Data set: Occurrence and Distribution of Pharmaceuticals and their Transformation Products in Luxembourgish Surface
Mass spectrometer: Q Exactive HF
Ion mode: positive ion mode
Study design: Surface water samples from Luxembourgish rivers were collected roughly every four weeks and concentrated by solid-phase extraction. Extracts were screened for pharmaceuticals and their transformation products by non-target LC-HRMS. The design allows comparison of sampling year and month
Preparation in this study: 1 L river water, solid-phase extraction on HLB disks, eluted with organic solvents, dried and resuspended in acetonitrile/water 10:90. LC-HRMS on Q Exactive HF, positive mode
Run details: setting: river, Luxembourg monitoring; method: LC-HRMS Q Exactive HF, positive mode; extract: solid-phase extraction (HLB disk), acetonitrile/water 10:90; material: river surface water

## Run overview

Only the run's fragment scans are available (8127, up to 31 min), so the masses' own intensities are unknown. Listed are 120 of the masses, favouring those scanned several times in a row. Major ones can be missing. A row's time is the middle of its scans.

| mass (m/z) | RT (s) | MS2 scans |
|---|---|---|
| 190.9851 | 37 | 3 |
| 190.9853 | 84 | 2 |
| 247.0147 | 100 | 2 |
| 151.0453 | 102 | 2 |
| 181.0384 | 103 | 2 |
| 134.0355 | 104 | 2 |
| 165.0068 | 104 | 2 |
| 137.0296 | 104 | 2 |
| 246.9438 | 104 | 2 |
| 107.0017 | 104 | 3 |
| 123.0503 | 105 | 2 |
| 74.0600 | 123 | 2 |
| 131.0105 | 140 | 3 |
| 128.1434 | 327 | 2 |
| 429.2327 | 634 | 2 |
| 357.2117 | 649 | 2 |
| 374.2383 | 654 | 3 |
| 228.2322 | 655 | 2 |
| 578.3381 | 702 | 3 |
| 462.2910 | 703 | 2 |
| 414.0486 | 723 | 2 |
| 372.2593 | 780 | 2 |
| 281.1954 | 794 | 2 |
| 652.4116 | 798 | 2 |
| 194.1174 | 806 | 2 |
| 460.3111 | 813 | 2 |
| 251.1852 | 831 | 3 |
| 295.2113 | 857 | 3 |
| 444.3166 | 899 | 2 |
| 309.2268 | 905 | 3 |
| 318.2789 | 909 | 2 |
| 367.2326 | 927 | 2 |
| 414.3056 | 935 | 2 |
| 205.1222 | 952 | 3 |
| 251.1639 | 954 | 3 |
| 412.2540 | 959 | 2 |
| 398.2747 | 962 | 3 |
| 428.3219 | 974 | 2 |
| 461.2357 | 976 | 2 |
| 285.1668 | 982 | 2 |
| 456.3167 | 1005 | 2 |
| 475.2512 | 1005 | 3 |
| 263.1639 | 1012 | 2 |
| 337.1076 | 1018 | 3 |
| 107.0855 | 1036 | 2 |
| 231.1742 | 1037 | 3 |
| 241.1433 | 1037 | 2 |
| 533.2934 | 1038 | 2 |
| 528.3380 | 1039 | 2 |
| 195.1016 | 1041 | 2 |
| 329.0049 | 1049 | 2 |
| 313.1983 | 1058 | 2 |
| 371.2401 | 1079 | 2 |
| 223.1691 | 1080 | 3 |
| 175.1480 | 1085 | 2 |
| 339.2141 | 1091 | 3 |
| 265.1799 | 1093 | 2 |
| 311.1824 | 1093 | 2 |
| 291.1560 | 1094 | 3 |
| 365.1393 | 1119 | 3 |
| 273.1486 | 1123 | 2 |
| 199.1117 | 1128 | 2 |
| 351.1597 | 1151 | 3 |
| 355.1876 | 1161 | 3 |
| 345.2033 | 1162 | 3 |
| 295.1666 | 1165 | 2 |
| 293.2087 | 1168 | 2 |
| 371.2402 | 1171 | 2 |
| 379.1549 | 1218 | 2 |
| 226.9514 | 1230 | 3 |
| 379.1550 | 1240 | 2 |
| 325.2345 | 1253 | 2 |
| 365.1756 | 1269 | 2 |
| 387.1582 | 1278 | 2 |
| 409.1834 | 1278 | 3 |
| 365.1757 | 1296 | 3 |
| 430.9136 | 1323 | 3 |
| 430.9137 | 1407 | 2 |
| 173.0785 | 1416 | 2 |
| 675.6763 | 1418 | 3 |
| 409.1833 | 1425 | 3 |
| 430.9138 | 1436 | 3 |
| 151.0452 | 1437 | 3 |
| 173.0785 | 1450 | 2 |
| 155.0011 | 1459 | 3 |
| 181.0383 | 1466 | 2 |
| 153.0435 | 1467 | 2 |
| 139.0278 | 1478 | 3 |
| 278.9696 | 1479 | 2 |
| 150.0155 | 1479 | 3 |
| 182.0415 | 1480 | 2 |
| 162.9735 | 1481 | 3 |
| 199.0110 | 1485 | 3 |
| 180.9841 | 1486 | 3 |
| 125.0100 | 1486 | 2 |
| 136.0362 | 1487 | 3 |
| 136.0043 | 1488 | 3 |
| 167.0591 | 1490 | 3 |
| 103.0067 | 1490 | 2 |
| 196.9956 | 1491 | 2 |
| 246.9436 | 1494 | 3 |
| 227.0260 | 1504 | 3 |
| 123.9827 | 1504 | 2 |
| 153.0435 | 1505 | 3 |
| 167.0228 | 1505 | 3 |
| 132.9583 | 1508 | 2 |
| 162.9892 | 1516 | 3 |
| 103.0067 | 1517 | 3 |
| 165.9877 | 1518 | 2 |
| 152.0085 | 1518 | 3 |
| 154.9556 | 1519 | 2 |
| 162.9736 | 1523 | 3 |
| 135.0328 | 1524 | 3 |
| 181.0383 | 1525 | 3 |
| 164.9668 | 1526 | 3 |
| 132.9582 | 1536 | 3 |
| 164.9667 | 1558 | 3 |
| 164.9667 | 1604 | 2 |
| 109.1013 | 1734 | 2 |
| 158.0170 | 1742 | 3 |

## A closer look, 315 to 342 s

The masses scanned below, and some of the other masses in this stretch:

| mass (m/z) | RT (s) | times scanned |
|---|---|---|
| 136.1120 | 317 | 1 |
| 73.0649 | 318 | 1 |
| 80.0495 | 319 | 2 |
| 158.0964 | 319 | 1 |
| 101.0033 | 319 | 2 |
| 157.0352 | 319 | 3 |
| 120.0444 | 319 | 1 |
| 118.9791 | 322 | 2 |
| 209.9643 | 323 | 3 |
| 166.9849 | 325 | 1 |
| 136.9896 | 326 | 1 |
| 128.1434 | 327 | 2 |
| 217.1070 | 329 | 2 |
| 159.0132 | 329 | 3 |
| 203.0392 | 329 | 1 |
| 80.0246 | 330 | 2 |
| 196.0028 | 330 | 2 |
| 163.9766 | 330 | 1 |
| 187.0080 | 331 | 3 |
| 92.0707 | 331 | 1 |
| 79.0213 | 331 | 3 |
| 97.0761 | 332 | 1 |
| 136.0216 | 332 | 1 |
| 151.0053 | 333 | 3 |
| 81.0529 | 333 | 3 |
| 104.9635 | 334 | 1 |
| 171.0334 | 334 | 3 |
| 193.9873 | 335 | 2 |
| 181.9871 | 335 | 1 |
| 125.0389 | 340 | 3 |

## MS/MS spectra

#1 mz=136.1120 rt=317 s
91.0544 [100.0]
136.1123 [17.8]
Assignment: Ion formula C9H14N+; adduct and structure open.
Assigned peaks: m/z 91.0544 C7H7+; m/z 136.1123 C9H14N+ (precursor)

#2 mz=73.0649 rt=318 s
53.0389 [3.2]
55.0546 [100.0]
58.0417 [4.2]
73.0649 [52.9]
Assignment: Ion C4H9O+, likely [M+H]+ of C4H8O; structure open.
Assigned peaks: m/z 55.0546 C4H7+; m/z 73.0649 C4H9O+ (precursor)
Chance of each structure for C4H8O [M+H]+: Butanone, CCC(C)=O: 0.47; 2-methylpropanal, CC(C)C=O: 0.11; none of these: 0.42

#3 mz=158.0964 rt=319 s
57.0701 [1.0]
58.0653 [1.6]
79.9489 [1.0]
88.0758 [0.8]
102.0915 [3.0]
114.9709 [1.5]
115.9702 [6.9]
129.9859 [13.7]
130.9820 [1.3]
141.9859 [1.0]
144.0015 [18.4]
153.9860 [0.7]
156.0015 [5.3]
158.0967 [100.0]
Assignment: Unassigned.

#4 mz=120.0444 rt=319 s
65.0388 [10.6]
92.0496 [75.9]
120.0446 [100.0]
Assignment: Ion C7H6NO+, likely [M+H]+ of C7H5NO; structure open.
Assigned peaks: m/z 65.0388 C5H5+; m/z 92.0496 C6H6N+; m/z 120.0446 C7H6NO+ (precursor)
Chance of each structure for C7H5NO [M+H]+: 2-Hydroxybenzonitrile, N#Cc1ccccc1O: 0.48; 4-Hydroxybenzonitrile, N#Cc1ccc(O)cc1: 0.16; Anthranil, c1ccc2nocc2c1: 0.04; none of these: 0.32

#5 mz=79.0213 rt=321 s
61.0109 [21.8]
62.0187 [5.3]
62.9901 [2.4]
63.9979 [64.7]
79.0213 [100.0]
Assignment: Dimethyl sulfoxide, C[S+](C)[O-]; C2H6OS, [M+H]+. No standard was run.
Assigned peaks: m/z 61.0109 C2H5S+; m/z 79.0213 C2H7OS+ (precursor)
Chance of each structure for C2H6OS [M+H]+: Dimethyl sulfoxide, C[S+](C)[O-]: 0.90; none of these: 0.10

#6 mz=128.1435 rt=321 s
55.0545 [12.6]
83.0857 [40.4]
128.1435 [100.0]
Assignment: Ion formula C8H18N+; adduct and structure open.
Assigned peaks: m/z 55.0545 C4H7+; m/z 83.0857 C6H11+; m/z 128.1435 C8H18N+ (precursor)

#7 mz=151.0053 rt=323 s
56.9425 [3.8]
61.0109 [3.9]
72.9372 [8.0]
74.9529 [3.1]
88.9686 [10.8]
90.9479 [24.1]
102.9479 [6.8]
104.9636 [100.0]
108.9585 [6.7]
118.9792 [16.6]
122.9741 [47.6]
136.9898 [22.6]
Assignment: Reads as inorganic or metal-containing ion.

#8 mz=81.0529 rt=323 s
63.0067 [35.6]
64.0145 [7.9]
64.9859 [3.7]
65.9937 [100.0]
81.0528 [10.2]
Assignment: Best ion formula, uncertain: C5H6N+. The selected precursor is its M+1 isotope peak.

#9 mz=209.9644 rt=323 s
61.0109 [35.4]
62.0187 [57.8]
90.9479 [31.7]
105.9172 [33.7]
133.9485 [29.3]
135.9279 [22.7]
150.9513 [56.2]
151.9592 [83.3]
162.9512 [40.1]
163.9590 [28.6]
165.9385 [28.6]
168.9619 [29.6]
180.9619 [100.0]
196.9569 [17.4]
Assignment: Reads as inorganic or metal-containing ion.

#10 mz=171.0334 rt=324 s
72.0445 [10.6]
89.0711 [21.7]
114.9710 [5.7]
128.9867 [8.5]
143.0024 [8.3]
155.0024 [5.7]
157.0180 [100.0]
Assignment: Reads as calcium adduct ion (CaC7H10NNa+).

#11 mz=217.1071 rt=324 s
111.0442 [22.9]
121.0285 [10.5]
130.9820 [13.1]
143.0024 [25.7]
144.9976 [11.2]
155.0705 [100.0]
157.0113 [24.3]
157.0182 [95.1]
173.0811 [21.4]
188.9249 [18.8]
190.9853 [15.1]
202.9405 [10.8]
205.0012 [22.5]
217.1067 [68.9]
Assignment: Ion formula C10H17O5+; adduct and structure open. A better scan would help confirm this.

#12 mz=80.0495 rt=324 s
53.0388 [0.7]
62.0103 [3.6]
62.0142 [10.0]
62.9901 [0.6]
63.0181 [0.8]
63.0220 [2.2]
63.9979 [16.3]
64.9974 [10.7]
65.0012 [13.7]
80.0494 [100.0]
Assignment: Best ion formula, uncertain: C5H6N+.

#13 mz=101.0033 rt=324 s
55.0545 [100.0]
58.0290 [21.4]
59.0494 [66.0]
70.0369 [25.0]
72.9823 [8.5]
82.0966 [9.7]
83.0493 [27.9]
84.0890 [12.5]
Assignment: Ion formula C2H6NaOS+; adduct and structure open. This ion alone may not settle the call.

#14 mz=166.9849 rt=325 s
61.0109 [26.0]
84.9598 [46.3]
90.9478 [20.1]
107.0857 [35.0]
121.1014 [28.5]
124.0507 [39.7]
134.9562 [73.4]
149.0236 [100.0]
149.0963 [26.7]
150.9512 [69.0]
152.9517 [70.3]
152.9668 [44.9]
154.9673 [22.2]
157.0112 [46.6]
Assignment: No annotation.

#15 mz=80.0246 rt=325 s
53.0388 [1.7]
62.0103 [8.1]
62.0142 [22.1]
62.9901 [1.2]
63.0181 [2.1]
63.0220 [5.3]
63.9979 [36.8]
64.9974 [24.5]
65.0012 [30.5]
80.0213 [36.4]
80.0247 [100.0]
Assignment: Ion formula C2H7OS+; adduct and structure open. The selected precursor is its M+1 isotope peak.

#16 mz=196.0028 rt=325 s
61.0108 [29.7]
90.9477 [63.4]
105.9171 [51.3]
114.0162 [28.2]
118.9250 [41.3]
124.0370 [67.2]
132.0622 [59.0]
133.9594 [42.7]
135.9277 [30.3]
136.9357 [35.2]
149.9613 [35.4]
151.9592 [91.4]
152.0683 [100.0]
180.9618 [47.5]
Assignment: Reads as inorganic or metal-containing ion.

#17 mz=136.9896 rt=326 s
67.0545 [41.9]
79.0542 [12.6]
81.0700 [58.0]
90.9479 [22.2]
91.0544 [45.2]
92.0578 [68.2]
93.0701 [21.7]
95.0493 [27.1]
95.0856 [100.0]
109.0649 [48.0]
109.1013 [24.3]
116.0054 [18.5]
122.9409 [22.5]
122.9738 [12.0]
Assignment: Reads as iron adduct ion (FeC2H9O3+). A better scan would help confirm this.

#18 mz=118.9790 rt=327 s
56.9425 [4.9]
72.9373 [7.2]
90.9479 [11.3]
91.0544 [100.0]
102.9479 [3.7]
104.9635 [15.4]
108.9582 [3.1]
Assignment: Mass differences fit C2H4 to 90.9479.

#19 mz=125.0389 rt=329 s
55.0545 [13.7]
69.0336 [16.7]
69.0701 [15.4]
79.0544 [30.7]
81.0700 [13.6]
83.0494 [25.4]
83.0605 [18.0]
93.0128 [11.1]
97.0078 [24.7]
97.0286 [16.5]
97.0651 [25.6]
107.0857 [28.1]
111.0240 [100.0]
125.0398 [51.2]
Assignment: Mass differences fit C2H4 to 97.0078, CH4O to 93.0128.

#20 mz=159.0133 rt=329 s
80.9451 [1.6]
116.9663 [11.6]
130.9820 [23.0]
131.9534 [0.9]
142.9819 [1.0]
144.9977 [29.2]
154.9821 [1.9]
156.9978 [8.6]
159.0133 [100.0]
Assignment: Reads as inorganic or metal-containing ion. A better scan would help confirm this.

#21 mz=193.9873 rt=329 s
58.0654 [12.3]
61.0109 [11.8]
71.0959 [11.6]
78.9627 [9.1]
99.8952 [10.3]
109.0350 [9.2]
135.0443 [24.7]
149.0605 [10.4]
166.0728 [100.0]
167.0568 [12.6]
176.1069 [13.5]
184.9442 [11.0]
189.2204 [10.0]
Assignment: No confident match or formula.

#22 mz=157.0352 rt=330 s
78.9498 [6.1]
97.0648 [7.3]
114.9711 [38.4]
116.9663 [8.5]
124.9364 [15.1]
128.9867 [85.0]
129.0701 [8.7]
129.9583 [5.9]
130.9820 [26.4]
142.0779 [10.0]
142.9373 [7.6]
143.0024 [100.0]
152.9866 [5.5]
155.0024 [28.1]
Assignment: Best ion formula, uncertain: C4H13O2S2+. This ion alone may not settle the call.

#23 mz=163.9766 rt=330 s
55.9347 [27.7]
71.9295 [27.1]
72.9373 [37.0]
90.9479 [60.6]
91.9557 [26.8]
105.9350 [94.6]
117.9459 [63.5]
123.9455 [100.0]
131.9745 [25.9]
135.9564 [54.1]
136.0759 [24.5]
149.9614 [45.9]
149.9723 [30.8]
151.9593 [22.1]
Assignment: Reads as inorganic or metal-containing ion.

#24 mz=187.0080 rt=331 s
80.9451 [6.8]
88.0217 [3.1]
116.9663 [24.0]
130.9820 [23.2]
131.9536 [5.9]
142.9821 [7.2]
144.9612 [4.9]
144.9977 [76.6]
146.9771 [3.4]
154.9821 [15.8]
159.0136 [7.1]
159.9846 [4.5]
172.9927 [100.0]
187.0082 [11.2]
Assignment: Mass differences fit CH4O to 154.9821, C2H2O to 144.9977.

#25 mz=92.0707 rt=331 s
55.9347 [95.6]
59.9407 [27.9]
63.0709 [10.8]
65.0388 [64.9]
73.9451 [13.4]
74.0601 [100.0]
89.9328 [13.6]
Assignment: Ion C3H10NO2+, likely [M+H]+ of C3H9NO2; structure open.

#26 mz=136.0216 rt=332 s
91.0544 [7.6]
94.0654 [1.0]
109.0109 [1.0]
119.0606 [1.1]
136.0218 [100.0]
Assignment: Best ion formula, uncertain: C7H6NS+.

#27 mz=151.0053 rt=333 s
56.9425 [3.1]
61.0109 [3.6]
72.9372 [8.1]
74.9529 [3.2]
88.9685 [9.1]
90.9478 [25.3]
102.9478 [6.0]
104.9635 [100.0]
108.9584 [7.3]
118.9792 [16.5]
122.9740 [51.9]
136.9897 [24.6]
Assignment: Reads as inorganic or metal-containing ion.

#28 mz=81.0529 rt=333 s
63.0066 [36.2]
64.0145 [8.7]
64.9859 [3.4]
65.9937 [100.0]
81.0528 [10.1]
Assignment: Best ion formula, uncertain: C5H6N+. The selected precursor is its M+1 isotope peak.

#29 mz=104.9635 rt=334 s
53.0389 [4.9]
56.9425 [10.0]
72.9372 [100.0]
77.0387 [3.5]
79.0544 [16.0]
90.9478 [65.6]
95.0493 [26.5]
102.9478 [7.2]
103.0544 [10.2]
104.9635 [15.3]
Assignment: Reads as iron adduct ion (FeCH5O2+).

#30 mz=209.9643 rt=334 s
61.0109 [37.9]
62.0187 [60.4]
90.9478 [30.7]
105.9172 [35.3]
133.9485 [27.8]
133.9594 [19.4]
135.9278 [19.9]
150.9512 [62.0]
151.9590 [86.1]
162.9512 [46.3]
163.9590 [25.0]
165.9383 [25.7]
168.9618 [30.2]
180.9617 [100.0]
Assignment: Reads as inorganic or metal-containing ion.

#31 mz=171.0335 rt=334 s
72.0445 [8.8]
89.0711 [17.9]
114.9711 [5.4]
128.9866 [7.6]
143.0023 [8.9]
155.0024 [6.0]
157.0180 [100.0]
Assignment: Reads as calcium adduct ion (CaC7H10NNa+).

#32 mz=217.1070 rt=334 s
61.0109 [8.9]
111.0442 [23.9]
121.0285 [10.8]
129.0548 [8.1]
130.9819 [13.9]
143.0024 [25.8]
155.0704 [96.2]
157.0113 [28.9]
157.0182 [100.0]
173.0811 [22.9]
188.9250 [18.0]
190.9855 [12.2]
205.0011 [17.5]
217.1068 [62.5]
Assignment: Ion formula C10H17O5+; adduct and structure open. A better scan would help confirm this.

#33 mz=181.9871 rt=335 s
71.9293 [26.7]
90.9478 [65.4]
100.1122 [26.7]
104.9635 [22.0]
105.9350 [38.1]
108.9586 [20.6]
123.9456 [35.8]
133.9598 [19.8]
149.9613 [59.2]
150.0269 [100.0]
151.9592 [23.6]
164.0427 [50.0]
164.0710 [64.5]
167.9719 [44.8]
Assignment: Reads as inorganic or metal-containing ion.

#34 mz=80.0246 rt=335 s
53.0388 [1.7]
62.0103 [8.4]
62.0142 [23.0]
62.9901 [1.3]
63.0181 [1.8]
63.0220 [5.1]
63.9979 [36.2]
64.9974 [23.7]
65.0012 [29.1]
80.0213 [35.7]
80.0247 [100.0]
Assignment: Ion formula C2H7OS+; adduct and structure open. The selected precursor is its M+1 isotope peak.

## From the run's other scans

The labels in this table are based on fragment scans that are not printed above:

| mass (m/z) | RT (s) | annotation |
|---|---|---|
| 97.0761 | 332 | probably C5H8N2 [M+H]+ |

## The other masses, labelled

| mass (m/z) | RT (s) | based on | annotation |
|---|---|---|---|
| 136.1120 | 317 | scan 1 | C9H14N+ |
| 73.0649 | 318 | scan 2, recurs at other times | probably C4H8O [M+H]+ (perhaps background, or a peak's tail) |
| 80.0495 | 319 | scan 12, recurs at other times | tentatively C5H6N+ (perhaps background, or a peak's tail) |
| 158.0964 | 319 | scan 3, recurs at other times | unassigned (perhaps background, or a peak's tail) |
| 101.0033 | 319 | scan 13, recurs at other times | probably C2H6NaOS+ (perhaps background, or a peak's tail) |
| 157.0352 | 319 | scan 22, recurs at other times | tentatively C4H13O2S2+ (perhaps background, or a peak's tail) |
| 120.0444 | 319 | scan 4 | probably C7H5NO [M+H]+ |
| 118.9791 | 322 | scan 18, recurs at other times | unassigned (perhaps background, or a peak's tail) |
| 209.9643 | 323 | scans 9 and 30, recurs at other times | probably an inorganic or metal-containing ion (perhaps background, or a peak's tail) |
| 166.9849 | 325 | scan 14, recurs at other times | unassigned (perhaps background, or a peak's tail) |
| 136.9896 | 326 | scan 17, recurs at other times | probably an iron adduct ion (perhaps background, or a peak's tail) |
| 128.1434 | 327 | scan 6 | C8H18N+ |
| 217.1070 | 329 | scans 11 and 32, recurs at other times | probably C10H17O5+ (perhaps background, or a peak's tail) |
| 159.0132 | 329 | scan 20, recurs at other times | probably an inorganic or metal-containing ion (perhaps background, or a peak's tail) |
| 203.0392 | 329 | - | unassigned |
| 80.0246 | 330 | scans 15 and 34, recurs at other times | perhaps an isotope peak of C2H7OS+ (perhaps background, or a peak's tail) |
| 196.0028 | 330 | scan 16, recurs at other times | probably an inorganic or metal-containing ion (perhaps background, or a peak's tail) |
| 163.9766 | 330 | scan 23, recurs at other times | probably an inorganic or metal-containing ion (perhaps background, or a peak's tail) |
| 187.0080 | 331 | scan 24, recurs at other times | unassigned (perhaps background, or a peak's tail) |
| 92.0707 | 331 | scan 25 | probably C3H9NO2 [M+H]+ |
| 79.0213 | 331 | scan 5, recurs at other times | Dimethyl sulfoxide, C2H6OS [M+H]+, usually a lab contaminant (perhaps background, or a peak's tail) |
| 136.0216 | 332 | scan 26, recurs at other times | tentatively C7H6NS+ (perhaps background, or a peak's tail) |
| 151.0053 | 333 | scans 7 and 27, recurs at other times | probably an inorganic or metal-containing ion (perhaps background, or a peak's tail) |
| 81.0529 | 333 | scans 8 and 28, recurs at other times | perhaps an isotope peak of C5H6N+ (perhaps background, or a peak's tail) |
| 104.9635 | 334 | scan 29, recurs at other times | probably an iron adduct ion (perhaps background, or a peak's tail) |
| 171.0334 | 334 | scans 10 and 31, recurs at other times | probably a calcium adduct ion (perhaps background, or a peak's tail) |
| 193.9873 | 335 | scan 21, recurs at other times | unassigned (perhaps background, or a peak's tail) |
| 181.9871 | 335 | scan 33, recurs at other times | probably an inorganic or metal-containing ion (perhaps background, or a peak's tail) |
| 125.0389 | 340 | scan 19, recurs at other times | unassigned (perhaps background, or a peak's tail) |